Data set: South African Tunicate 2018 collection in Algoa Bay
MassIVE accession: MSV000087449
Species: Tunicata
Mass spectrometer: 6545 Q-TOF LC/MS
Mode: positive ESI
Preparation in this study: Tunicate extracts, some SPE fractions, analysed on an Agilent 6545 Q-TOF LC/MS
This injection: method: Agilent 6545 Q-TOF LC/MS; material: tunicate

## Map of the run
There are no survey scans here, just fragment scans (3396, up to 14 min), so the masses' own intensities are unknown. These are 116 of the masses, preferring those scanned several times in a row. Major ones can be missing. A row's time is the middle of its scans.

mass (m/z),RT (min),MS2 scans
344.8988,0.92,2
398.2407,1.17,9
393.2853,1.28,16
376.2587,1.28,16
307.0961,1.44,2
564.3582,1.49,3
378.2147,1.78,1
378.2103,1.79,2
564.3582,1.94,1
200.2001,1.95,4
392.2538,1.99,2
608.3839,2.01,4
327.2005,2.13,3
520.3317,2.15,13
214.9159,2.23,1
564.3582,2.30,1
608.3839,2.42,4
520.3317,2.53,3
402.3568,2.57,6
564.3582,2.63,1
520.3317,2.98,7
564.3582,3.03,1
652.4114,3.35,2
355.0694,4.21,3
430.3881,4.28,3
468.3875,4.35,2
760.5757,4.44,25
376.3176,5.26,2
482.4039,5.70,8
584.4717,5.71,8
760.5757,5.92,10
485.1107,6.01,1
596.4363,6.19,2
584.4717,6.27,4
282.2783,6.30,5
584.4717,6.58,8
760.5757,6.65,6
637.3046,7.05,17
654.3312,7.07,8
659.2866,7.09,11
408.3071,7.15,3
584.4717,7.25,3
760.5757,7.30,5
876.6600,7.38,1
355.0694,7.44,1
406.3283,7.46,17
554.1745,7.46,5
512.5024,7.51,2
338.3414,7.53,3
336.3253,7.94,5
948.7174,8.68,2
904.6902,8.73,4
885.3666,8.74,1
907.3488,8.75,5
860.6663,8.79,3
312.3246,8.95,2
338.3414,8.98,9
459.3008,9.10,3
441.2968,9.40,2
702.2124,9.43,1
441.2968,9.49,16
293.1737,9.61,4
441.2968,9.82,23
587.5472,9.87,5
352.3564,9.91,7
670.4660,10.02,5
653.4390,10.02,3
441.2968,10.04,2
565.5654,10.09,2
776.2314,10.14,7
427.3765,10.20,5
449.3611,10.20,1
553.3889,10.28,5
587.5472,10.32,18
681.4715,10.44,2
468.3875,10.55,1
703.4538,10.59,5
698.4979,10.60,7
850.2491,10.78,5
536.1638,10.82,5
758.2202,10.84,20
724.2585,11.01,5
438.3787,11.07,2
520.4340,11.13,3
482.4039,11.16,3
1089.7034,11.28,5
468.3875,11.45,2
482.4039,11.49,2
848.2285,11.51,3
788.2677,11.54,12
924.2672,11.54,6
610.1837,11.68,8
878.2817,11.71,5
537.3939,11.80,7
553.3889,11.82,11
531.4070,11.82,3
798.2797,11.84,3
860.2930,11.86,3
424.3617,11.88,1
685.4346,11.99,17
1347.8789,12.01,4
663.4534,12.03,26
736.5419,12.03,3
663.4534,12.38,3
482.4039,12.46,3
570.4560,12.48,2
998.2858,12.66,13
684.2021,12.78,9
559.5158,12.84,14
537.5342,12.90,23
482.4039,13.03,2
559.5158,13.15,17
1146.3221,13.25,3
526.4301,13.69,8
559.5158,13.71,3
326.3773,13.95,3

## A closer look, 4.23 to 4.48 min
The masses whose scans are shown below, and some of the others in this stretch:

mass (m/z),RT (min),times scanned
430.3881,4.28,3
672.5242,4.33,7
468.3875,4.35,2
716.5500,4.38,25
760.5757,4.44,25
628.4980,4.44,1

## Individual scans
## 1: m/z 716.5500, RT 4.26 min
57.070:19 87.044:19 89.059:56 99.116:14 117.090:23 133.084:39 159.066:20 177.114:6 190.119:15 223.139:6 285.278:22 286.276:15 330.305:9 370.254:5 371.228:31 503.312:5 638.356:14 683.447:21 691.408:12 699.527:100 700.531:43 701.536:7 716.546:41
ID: Ion formula probably C36H78NO12+. This scan alone may not settle the call.
Assigned peaks: 57.070 = C4H9+; 87.044 = C4H7O2+; 89.059 = C4H9O2+; 99.116 = C7H15+; 159.066 = C7H11O4+; 285.278 = C18H37O2+; 371.228 = C16H35O9+; 699.527 = C36H75O12+ loss of NH3; 716.546 = C36H78NO12+ (precursor)

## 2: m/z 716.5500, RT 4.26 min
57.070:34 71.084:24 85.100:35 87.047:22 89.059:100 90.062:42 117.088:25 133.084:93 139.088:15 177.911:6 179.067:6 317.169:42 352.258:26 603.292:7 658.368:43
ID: [M+NH4]+ of C36H74O12; a weak lead is CCCCCCCCCCCCOCCCCOCCOCCOCCOCCOCCOCCOCCOCCOCCOCCO or something close to it. Much of the strong signal is not assigned to this ion.

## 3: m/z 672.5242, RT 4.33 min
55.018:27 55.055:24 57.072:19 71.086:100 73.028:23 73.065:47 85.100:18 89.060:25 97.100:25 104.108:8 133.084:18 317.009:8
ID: Ion formula probably C34H74NO11+. This scan alone may not settle the call.
Assigned peaks: 55.018 = C3H3O+; 71.086 = C5H11+; 73.028 = C3H5O2+; 73.065 = C4H9O+; 85.100 = C6H13+; 89.060 = C4H9O2+; 97.100 = C7H13+
Chance of each structure for C34H70O11 [M+NH4]+: CCCCCCCCCCCCCCOCCOCCOCCOCCOCCOCCOCCOCCOCCOCCO, p=0.13; not listed, p=0.87

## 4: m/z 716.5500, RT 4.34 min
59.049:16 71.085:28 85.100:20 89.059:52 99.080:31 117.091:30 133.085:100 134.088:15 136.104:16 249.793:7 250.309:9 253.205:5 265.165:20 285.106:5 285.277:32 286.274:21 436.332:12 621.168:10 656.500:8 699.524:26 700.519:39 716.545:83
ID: Neutral losses: NH3 to 699.524. Small ions: 89.059 C4H9O2+, 71.085 C5H11+, 59.049 C3H7O+.

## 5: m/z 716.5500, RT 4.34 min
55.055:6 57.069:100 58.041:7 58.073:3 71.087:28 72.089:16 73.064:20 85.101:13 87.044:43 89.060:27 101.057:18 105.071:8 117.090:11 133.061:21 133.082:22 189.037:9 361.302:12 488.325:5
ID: C36H78NO12+; most likely C36H74O12 as [M+NH4]+. No structure assigned. This scan alone may not settle the call.
Assigned peaks: 55.055 = C4H7+; 57.069 = C4H9+; 73.064 = C4H9O+; 85.101 = C6H13+; 87.044 = C4H7O2+; 89.060 = C4H9O2+
Chance of each structure for C36H74O12 [M+NH4]+: CCCCCCCCCCCCCCOCCOCCOCCOCCOCCOCCOCCOCCOCCOCCOCCO, p=0.15; not listed, p=0.85

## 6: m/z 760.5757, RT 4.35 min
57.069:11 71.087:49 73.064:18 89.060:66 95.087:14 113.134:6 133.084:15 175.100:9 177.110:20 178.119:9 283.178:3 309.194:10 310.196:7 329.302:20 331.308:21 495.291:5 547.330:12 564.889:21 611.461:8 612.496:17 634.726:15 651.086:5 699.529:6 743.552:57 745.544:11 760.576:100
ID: Ion formula probably C38H82NO13+.
Assigned peaks: 73.064 = C4H9O+; 89.060 = C4H9O2+; 175.100 = C11H13NO+•; 309.194 = C17H27NO4+•; 547.330 = C24H51O13+; 699.529 = C36H75O12+ loss of C2H7NO; 743.552 = C38H79O13+ loss of NH3; 760.576 = C38H82NO13+ (precursor)

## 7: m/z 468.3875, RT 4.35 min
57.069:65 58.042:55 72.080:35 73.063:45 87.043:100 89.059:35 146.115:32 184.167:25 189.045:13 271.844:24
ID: Small ions: 89.059 C4H9O2+, 72.080 C4H10N+, 57.069 C4H9+.

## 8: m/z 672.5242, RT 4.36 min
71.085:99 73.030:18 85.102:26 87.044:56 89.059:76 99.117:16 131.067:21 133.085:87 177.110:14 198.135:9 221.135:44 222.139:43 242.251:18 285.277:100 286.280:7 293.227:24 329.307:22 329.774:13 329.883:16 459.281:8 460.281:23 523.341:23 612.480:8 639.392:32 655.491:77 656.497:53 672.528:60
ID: Ion formula probably C34H74NO11+.

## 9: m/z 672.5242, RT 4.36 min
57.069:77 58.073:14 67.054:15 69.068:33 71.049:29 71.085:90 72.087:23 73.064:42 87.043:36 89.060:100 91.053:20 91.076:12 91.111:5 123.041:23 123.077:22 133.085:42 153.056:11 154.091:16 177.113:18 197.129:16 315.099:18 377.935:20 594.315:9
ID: C34H74NO11+; most likely C34H70O11 as [M+NH4]+. No structure assigned.
Assigned peaks: 57.069 = C4H9+; 67.054 = C5H7+; 71.049 = C4H7O+; 71.085 = C5H11+; 73.064 = C4H9O+; 89.060 = C4H9O2+; 91.076 = C4H11O2+
Chance of each structure for C34H70O11 [M+NH4]+: CCCCCCCCCCCCCCOCCOCCOCCOCCOCCOCCOCCOCCOCCOCCO, p=0.49; CCCCCCCOCCOCCOCCOCCOCCOCCOCCOCCOCCOCCOCCCCCCC, p=0.04; CCCCCCCCCCOCCOCCOCCOCCOCCOCCOCCOCCOCCOCCOCCCC, p=0.03; not listed, p=0.44

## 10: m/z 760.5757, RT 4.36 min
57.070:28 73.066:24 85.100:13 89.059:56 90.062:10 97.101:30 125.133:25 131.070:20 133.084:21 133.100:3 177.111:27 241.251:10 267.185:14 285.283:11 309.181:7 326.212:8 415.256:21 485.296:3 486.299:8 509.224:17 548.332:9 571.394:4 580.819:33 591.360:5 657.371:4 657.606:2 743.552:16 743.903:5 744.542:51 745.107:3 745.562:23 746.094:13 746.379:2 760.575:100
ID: Ion formula probably C38H82NO13+.

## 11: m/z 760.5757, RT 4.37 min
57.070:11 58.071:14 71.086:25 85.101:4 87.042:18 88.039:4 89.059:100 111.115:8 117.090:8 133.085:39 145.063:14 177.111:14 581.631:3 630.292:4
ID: C38H82NO13+; most likely C38H78O13 as [M+NH4]+. No structure assigned. This scan alone may not settle the call.
Assigned peaks: 57.070 = C4H9+; 71.086 = C5H11+; 85.101 = C6H13+; 89.059 = C4H9O2+; 117.090 = C6H13O2+
Chance of each structure for C38H78O13 [M+NH4]+: CCCCCCCCCCCCCCOCCOCCOCCOCCOCCOCCOCCOCCOCCOCCOCCOCCO, p=0.38; CCCCCCCCCCCCOCCOCCOCCOCCOCCOCCOCCOCCOCCOCCOCCOCCOCC, p=0.03; not listed, p=0.59

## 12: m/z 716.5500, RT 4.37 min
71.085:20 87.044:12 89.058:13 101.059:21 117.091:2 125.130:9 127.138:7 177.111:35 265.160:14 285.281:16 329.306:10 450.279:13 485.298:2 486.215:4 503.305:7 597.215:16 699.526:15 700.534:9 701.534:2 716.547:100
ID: C36H78NO12+; most likely C36H74O12 as [M+NH4]+. No structure assigned.

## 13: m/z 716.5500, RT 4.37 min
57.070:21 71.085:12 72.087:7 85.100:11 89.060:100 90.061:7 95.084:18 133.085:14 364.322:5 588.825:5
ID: [M+NH4]+ of C36H74O12; a weak lead is CCCCCCCCCCCCCCOCCOCCOCCOCCOCCOCCOCCOCCOCCOCCOCCO or something close to it.
Assigned peaks: 57.070 = C4H9+; 71.085 = C5H11+; 85.100 = C6H13+; 89.060 = C4H9O2+; 364.322 = C23H42NO2+
Chance of each structure for C36H74O12 [M+NH4]+: CCCCCCCCCCCCCCOCCOCCOCCOCCOCCOCCOCCOCCOCCOCCOCCO, p=0.30; not listed, p=0.70

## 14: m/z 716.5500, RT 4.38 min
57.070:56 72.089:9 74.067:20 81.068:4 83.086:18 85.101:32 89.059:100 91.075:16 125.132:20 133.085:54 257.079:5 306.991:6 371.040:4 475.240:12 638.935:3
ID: C36H78NO12+; most likely C36H74O12 as [M+NH4]+. No structure assigned.
Assigned peaks: 57.070 = C4H9+; 83.086 = C6H11+; 85.101 = C6H13+; 89.059 = C4H9O2+; 91.075 = C4H11O2+; 125.132 = C9H17+; 133.085 = C6H13O3+

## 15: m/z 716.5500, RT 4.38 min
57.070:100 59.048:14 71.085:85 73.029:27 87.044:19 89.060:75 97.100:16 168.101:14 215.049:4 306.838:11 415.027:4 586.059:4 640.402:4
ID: Ion formula probably C36H78NO12+.
Assigned peaks: 57.070 = C4H9+; 59.048 = C3H7O+; 71.085 = C5H11+; 73.029 = C3H5O2+; 87.044 = C4H7O2+; 89.060 = C4H9O2+; 97.100 = C7H13+; 168.101 = C9H14NO2+
Chance of each structure for C36H74O12 [M+NH4]+: CCCCCCCCCCCCCCOCCOCCOCCOCCOCCOCCOCCOCCOCCOCCOCCO, p=0.35; not listed, p=0.65

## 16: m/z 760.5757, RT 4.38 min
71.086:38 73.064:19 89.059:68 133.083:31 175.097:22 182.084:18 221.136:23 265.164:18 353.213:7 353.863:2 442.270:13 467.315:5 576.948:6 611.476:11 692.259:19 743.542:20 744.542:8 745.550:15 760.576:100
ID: C38H82NO13+; most likely C38H78O13 as [M+NH4]+. No structure assigned. This scan alone may not settle the call.
Assigned peaks: 71.086 = C5H11+; 73.064 = C4H9O+; 89.059 = C4H9O2+; 175.097 = C8H15O4+; 265.164 = C12H25O6+; 353.213 = C23H29O3+; 760.576 = C38H82NO13+ (precursor)
Chance of each structure for C38H78O13 [M+NH4]+: CCCCCCCCCCCCCCOCCOCCOCCOCCOCCOCCOCCOCCOCCOCCOCCOCCO, p=0.38; CCCCCCCCCCCCOCCOCCOCCOCCOCCOCCOCCOCCOCCOCCOCCOCCOCC, p=0.03; not listed, p=0.59

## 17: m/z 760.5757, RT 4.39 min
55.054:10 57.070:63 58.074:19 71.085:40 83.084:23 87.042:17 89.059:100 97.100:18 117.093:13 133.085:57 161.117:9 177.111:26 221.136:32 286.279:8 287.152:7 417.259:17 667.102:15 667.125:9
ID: [M+NH4]+ of C38H78O13; a weak lead is CCCCCCCCCCCCCCOCCOCCOCCOCCOCCOCCOCCOCCOCCOCCOCCOCCO or something close to it. Class: Organooxygen compounds.
Assigned peaks: 55.054 = C4H7+; 57.070 = C4H9+; 71.085 = C5H11+; 89.059 = C4H9O2+; 133.085 = C6H13O3+; 161.117 = C8H17O3+
Chance of each structure for C38H78O13 [M+NH4]+: CCCCCCCCCCCCCCOCCOCCOCCOCCOCCOCCOCCOCCOCCOCCOCCOCCO, p=0.50; not listed, p=0.50

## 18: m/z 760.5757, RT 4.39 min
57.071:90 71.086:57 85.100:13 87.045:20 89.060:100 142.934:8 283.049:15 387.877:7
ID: C38H82NO13+; most likely C38H78O13 as [M+NH4]+. No structure assigned. Class: Organooxygen compounds. This scan alone may not settle the call.
Assigned peaks: 71.086 = C5H11+; 87.045 = C4H7O2+; 89.060 = C4H9O2+
Chance of each structure for C38H78O13 [M+NH4]+: CCCCCCCCCCCCCCOCCOCCOCCOCCOCCOCCOCCOCCOCCOCCOCCOCCO, p=0.38; CCCCCCCCCCCCOCCOCCOCCOCCOCCOCCOCCOCCOCCOCCOCCOCCOCC, p=0.03; not listed, p=0.59

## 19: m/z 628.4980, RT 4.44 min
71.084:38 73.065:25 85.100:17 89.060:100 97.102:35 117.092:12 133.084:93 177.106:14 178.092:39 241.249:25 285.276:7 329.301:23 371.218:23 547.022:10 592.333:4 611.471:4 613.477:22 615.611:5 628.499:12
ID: C32H70NO10+; most likely C32H66O10 as [M+NH4]+. No structure assigned.

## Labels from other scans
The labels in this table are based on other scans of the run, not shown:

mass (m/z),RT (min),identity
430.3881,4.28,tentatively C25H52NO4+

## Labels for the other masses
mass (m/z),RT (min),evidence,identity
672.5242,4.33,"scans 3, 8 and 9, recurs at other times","probably C34H70O11 [M+NH4]+ (perhaps background, or a peak's tail)"
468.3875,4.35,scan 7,unlabelled
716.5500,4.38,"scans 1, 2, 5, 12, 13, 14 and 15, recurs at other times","tentatively CCCCCCCCCCCCOCCCCOCCOCCOCCOCCOCCOCCOCCOCCOCCOCCO or an isomer, C36H74O12 [M+NH4]+ (the spectrum may be mixed), usually a lab contaminant (perhaps background, or a peak's tail)"
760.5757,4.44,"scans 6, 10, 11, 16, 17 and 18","tentatively CCCCCCCCCCCCCCOCCOCCOCCOCCOCCOCCOCCOCCOCCOCCOCCOCCO or an isomer, C38H78O13 [M+NH4]+, usually a lab contaminant"
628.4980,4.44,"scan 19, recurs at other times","probably C32H66O10 [M+NH4]+ (perhaps background, or a peak's tail)"